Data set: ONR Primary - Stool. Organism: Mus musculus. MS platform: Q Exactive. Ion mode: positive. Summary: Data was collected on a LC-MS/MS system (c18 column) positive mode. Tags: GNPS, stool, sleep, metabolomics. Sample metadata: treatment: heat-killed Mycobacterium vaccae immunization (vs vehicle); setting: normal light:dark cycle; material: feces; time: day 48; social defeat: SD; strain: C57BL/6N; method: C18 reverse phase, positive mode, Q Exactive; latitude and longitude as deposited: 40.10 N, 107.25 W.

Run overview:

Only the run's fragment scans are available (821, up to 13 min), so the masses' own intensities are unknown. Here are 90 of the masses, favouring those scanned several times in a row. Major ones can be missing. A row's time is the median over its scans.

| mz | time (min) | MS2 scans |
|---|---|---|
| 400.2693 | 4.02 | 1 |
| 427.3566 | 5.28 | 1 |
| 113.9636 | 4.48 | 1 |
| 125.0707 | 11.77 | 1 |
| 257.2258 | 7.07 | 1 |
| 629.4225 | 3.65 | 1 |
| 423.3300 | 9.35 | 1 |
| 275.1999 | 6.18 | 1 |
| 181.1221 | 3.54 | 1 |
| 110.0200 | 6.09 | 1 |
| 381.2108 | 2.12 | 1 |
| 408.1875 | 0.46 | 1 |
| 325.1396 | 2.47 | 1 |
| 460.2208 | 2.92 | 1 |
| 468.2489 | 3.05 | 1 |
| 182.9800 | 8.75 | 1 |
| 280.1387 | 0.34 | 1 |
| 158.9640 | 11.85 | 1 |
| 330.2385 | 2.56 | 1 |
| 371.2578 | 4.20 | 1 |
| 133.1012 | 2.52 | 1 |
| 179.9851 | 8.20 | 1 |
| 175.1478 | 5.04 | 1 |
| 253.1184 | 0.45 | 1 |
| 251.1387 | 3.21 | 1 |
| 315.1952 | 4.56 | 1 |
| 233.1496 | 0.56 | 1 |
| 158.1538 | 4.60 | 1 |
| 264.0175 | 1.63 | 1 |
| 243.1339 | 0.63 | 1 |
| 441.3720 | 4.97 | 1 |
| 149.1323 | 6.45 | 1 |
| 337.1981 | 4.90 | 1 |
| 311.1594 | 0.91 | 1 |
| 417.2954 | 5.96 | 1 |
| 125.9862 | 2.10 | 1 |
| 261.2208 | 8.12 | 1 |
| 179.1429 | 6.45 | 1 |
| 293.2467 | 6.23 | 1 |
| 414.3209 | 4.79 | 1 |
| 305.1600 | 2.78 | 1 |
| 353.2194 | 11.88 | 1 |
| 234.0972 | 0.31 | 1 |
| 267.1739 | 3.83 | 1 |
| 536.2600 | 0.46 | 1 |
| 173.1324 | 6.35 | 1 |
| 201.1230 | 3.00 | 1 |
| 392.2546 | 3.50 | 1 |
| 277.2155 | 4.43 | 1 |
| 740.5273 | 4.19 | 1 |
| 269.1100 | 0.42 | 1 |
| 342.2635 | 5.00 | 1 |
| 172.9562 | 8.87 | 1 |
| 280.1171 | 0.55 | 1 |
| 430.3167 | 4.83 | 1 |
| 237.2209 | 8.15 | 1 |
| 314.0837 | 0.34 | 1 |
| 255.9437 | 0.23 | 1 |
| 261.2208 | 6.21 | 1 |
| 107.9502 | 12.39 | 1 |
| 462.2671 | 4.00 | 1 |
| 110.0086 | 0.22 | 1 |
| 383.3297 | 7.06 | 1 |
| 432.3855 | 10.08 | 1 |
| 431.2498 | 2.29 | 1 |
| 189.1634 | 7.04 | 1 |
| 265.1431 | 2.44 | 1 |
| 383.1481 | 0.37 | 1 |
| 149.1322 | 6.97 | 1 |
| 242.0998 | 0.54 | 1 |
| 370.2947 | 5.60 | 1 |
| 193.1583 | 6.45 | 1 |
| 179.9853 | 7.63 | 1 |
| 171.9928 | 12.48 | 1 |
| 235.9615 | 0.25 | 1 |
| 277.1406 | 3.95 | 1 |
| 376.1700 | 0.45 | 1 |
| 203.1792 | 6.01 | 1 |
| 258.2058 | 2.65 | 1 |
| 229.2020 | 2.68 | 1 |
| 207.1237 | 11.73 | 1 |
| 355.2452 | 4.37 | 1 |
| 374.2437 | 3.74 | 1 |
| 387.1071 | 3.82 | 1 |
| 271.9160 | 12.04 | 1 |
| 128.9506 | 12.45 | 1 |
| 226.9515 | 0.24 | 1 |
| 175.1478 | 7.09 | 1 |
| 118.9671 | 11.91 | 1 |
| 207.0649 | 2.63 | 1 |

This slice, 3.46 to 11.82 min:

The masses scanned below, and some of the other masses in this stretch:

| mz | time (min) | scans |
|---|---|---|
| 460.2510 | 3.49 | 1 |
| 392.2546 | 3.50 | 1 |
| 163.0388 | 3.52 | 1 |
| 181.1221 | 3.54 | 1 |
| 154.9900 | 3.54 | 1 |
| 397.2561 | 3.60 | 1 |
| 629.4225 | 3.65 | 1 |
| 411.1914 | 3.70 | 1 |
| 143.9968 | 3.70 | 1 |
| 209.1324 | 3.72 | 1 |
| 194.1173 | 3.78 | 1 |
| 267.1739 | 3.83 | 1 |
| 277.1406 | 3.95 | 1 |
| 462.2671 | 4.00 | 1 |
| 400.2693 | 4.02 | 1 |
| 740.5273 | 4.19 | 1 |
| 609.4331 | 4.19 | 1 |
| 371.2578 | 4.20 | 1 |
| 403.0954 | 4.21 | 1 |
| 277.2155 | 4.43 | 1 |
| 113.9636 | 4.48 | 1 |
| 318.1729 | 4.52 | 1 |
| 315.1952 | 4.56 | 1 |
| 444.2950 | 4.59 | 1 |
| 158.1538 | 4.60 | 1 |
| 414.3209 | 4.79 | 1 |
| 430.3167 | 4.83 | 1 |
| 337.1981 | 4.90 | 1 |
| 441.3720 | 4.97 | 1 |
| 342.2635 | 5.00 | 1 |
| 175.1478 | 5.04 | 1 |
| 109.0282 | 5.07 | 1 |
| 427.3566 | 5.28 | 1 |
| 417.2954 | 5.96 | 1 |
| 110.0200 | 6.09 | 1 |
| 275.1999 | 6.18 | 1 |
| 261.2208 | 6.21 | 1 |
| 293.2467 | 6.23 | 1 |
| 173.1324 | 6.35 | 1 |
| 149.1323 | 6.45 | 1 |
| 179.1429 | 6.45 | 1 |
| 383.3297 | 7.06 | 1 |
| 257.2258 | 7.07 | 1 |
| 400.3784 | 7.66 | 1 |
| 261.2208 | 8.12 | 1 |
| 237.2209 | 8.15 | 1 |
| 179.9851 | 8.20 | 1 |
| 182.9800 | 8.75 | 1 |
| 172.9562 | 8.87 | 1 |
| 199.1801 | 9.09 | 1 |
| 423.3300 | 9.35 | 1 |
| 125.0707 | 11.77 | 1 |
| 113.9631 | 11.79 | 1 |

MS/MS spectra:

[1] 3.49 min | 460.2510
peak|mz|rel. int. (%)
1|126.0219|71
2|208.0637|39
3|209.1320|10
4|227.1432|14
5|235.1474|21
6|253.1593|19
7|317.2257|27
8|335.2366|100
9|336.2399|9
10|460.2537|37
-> Best ion formula, uncertain: C26H38NO4S+.
Chance of each structure for C26H41NO6S [M+H-2H2O]+:
- CC(CCC(=O)NCCS(=O)(=O)O)C1CCC2C3C(=O)CC4CC(O)CCC4(C)C3C=CC12C (in silico), p=0.12
- not listed, p=0.88
Annotated peaks:
- 126.0219 C2H8NO3S+
- 208.0637 C7H14NO4S+
- 209.1320 C16H17+
- 227.1432 C16H19O+
- 235.1474 C18H19+
- 253.1593 C18H21O+
- 317.2257 C24H29+
- 335.2366 C24H31O+
- 460.2537 precursor

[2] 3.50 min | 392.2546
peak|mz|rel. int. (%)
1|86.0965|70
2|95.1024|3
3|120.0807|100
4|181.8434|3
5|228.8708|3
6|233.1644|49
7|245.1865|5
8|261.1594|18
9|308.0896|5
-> [M+H]+ of C21H33N3O4; a weak lead is Phe-Leu-Ile, CCC(C)C(NC(=O)C(CC(C)C)NC(=O)C(N)Cc1ccccc1)C(=O)O or something close to it.
Annotated peaks:
- 86.0965 C5H12N+
- 120.0807 C8H10N+
- 233.1644 C14H21N2O+
- 245.1865 C12H25N2O3+
- 261.1594 C15H21N2O2+

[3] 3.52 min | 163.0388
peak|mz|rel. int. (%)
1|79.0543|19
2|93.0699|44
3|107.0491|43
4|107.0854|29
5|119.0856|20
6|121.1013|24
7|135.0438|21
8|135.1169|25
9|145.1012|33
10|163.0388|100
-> Composition C9H7O3+; not identified further.

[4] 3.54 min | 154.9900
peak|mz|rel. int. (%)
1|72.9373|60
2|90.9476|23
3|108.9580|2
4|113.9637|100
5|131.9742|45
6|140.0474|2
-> Reads as inorganic or metal-containing ion.

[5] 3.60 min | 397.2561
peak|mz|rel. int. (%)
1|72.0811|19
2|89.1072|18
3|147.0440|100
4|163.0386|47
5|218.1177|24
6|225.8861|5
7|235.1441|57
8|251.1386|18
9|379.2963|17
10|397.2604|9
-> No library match. No formula scored well. Low-mass fragments fit 89.1072 C4H13N2+, 72.0811 C4H10N+.

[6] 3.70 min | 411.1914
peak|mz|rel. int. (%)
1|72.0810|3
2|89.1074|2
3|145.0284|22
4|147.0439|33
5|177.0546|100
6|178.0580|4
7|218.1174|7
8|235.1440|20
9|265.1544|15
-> Likely COc1cc(C=CC(=O)NCCCCNC(=O)C=Cc2ccc(O)cc2)ccc1O (C23H26N2O5, [M+H]+).
Chance of each structure for C23H26N2O5 [M+H]+:
- COc1cc(C=CC(=O)NCCCCNC(=O)C=Cc2ccc(O)cc2)ccc1O, p=0.73
- Coumaroyl feruloylputrescine, COc1cc(C=CC(=O)N(CCCCN)C(=O)C=Cc2ccc(O)cc2)ccc1O, p=0.04
- not listed, p=0.23
Annotated peaks:
- 145.0284 C9H5O2+
- 147.0439 C9H7O2+ coumaroyl acylium
- 177.0546 C10H9O3+ feruloyl acylium
- 218.1174 C13H16NO2+ from *CCCCNC(=O)C=Cc1ccc(O)cc1
- 235.1440 C13H19N2O2+ from *NCCCCNC(=O)C=Cc1ccc(O)cc1
- 265.1544 C14H21N2O3+

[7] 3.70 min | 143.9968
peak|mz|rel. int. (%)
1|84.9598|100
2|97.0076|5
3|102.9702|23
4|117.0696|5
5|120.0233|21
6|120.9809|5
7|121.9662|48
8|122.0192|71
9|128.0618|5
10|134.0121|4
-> Reads as inorganic or metal-containing ion. This scan alone may not settle the call.

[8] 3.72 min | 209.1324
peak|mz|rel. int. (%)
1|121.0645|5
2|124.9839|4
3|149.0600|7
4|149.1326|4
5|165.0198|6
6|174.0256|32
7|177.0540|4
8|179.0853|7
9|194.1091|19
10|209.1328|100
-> Composition C16H17+; not identified further. This scan alone may not settle the call.

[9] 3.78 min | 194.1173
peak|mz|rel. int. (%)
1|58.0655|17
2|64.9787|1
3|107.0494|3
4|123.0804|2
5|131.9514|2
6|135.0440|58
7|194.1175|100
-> Tentatively (4-carboxyphenyl)methyl-trimethylazanium, C[N+](C)(C)Cc1ccc(C(=O)O)cc1 (C11H16NO2, [M]+).
Chance of each structure for C11H16NO2 [M]+:
- (4-carboxyphenyl)methyl-trimethylazanium, C[N+](C)(C)Cc1ccc(C(=O)O)cc1, p=0.58
- (3-carboxyphenyl)methyl-trimethylazanium, C[N+](C)(C)Cc1cccc(C(=O)O)c1, p=0.06
- not listed, p=0.36
Annotated peaks:
- 58.0655 C3H8N+
- 107.0494 C7H7O+
- 123.0804 C8H11O+
- 135.0440 C8H7O2+
- 194.1175 precursor

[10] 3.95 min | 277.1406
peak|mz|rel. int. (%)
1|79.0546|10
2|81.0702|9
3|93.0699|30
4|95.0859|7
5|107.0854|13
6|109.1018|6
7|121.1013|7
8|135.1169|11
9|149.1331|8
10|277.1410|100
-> Best ion formula, uncertain: C14H22NaO4+. This spectrum alone may not be enough to confirm it.
Annotated peaks:
- 79.0546 C6H7+
- 81.0702 C6H9+
- 93.0699 C7H9+
- 95.0859 C7H11+
- 107.0854 C8H11+
- 109.1018 C8H13+
- 121.1013 C9H13+
- 135.1169 C10H15+
- 149.1331 C11H17+
- 277.1410 precursor

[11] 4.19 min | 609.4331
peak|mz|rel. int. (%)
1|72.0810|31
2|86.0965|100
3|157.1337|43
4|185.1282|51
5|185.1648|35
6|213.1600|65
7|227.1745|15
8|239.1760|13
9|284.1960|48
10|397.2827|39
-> Best ion formula, uncertain: C31H57N6O6+.
Annotated peaks:
- 72.0810 C4H10N+
- 86.0965 C5H12N+
- 157.1337 C8H17N2O+
- 185.1282 C9H17N2O2+
- 185.1648 C10H21N2O+
- 213.1600 C11H21N2O2+
- 227.1745 C12H23N2O2+
- 239.1760 C13H23N2O2+
- 284.1960 C14H26N3O3+
- 397.2827 C22H39NO5+•

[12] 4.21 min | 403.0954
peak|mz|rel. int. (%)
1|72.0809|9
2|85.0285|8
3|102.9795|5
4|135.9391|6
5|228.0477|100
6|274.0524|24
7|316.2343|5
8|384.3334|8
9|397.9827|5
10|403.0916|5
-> Best ion formula, uncertain: C19H19N2O6S+. This scan alone may not settle the call.
Annotated peaks:
- 72.0809 C4H10N+
- 85.0285 C4H5O2+
- 228.0477 C13H10NOS+
- 274.0524 C14H12NO3S+
- 403.0916 precursor

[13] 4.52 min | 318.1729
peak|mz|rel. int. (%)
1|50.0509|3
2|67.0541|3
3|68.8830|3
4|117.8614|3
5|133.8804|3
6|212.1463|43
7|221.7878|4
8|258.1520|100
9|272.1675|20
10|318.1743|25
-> Ion C15H28NO4S+, likely [M+H]+ of C15H27NO4S; structure open.
Annotated peaks:
- 212.1463 C12H22NS+
- 258.1520 C13H24NO2S+
- 272.1675 C14H26NO2S+
- 318.1743 precursor

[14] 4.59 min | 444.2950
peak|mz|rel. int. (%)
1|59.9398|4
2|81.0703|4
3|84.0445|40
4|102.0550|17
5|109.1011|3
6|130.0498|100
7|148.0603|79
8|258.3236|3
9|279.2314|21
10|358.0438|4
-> [M+H]+ of C23H41NO7; a weak lead is 2-(17-carboxyheptadecanoylamino)pentanedioic acid, O=C(O)CCCCCCCCCCCCCCCCC(=O)NC(CCC(=O)O)C(=O)O or something close to it.
Chance of each structure for C23H41NO7 [M+H]+:
- 2-(17-carboxyheptadecanoylamino)pentanedioic acid, O=C(O)CCCCCCCCCCCCCCCCC(=O)NC(CCC(=O)O)C(=O)O, p=0.17
- O=C(O)CCC(NC(=O)CCCCCCCC1OC1CCCCCCCCO)C(=O)O (in silico), p=0.05
- CCCCCCC(O)CC1OC1CCCCCCCC(=O)NC(CCC(=O)O)C(=O)O (in silico), p=0.04
- not listed, p=0.74
Annotated peaks:
- 84.0445 C4H6NO+
- 102.0550 C4H8NO2+
- 130.0498 C5H8NO3+
- 148.0603 C5H10NO4+
- 279.2314 C18H31O2+

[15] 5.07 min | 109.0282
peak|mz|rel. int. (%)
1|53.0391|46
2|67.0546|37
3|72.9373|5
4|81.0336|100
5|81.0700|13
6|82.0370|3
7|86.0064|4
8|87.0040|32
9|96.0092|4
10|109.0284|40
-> [M+H-H2O]+ of C6H6O3; a weak lead is 5-Hydroxymethyl-2-furancarboxaldehyde, O=Cc1ccc(CO)o1 or something close to it.
Chance of each structure:
- 5-Hydroxymethyl-2-furancarboxaldehyde, O=Cc1ccc(CO)o1 as [M+H-H2O]+, p=0.41
- 1,4-benzoquinone, O=C1C=CC(=O)C=C1 as [M+H]+, p=0.04
- not listed, p=0.55
Annotated peaks:
- 53.0391 C4H5+
- 81.0336 C5H5O+
- 109.0284 precursor

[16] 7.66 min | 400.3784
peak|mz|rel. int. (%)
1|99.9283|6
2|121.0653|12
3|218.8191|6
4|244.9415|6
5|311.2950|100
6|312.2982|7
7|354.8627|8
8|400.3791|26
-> [M]+ of C24H50NO3; a weak lead is 2-hydroxyethyl-dimethyl-(2-octadecanoyloxyethyl)azanium, CCCCCCCCCCCCCCCCCC(=O)OCC[N+](C)(C)CCO or something close to it.
Chance of each structure for C24H50NO3 [M]+:
- 2-hydroxyethyl-dimethyl-(2-octadecanoyloxyethyl)azanium, CCCCCCCCCCCCCCCCCC(=O)OCC[N+](C)(C)CCO, p=0.42
- not listed, p=0.58
Annotated peaks:
- 121.0653 C8H9O+
- 311.2950 C20H39O2+
- 400.3791 precursor

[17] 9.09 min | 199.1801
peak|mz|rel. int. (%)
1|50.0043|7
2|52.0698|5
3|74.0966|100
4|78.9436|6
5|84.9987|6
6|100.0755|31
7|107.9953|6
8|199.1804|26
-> Ion C11H23N2O+, likely [M+H]+ of C11H22N2O; structure open.
Chance of each structure for C11H22N2O [M+H]+:
- 3-cyclohexyl-1,1-diethylurea, CCN(CC)C(=O)NC1CCCCC1, p=0.42
- not listed, p=0.58
Annotated peaks:
- 74.0966 C4H12N+
- 100.0755 C5H10NO+
- 199.1804 precursor

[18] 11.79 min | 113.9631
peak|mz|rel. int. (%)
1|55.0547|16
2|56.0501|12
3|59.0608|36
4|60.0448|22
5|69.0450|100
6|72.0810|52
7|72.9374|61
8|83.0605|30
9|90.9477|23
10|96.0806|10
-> Likely iron adduct ion: FeC2H4NO+. This scan alone may not settle the call.

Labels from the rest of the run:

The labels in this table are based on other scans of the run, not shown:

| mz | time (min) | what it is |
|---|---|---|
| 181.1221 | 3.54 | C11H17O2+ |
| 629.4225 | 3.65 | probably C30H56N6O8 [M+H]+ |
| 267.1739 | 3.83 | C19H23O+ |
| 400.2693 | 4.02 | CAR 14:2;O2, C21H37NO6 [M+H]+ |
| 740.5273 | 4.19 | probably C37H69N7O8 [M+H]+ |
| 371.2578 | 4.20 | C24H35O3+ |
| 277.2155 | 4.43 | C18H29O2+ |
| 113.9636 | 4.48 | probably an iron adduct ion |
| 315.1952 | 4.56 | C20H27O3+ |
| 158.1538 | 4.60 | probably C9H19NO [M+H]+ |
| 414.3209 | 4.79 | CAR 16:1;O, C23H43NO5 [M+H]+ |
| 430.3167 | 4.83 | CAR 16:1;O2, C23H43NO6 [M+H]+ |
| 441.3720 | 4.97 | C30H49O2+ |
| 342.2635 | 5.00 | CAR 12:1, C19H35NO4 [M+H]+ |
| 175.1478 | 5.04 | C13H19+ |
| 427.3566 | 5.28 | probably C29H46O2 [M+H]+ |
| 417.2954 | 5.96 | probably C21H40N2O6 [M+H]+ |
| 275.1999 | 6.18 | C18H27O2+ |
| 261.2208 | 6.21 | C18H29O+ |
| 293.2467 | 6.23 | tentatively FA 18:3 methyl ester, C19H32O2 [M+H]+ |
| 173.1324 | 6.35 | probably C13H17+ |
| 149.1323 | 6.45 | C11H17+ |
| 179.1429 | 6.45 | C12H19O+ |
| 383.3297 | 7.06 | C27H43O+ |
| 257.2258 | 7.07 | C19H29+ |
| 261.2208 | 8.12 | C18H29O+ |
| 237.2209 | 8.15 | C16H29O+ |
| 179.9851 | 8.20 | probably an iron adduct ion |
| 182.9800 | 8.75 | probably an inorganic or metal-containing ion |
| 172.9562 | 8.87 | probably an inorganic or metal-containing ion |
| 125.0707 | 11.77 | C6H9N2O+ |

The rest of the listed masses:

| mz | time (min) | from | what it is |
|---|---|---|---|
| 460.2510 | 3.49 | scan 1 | tentatively C26H38NO4S+ |
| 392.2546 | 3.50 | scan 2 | tentatively Phe-Leu-Ile or an isomer, C21H33N3O4 [M+H]+ |
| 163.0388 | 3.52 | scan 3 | probably C9H7O3+ |
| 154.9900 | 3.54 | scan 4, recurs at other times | probably an inorganic or metal-containing ion (perhaps background, or a peak's tail) |
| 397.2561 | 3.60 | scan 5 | unlabelled |
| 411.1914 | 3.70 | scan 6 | likely COc1cc(C=CC(=O)NCCCCNC(=O)C=Cc2ccc(O)cc2)ccc1O, C23H26N2O5 [M+H]+ |
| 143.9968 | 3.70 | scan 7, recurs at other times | probably an inorganic or metal-containing ion (perhaps background, or a peak's tail) |
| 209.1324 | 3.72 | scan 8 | probably C16H17+ |
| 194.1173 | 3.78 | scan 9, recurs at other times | tentatively (4-carboxyphenyl)methyl-trimethylazanium, C11H16NO2 [M]+, usually a lab contaminant (perhaps background, or a peak's tail) |
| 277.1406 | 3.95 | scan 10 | tentatively C14H22NaO4+ |
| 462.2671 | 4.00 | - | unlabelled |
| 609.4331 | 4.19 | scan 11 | tentatively C31H57N6O6+ |
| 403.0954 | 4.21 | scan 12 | tentatively C19H19N2O6S+ |
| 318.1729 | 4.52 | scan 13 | probably C15H27NO4S [M+H]+ |
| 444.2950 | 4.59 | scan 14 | tentatively 2-(17-carboxyheptadecanoylamino)pentanedioic acid or an isomer, C23H41NO7 [M+H]+ |
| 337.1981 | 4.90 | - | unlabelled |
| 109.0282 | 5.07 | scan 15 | tentatively 5-Hydroxymethyl-2-furancarboxaldehyde or an isomer, C6H6O3 [M+H-H2O]+ |
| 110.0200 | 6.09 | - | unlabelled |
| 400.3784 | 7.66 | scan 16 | tentatively 2-hydroxyethyl-dimethyl-(2-octadecanoyloxyethyl)azanium or an isomer, C24H50NO3 [M]+, usually a lab contaminant |
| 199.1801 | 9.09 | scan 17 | probably C11H22N2O [M+H]+ |
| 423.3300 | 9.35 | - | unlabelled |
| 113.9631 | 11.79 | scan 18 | probably an iron adduct ion |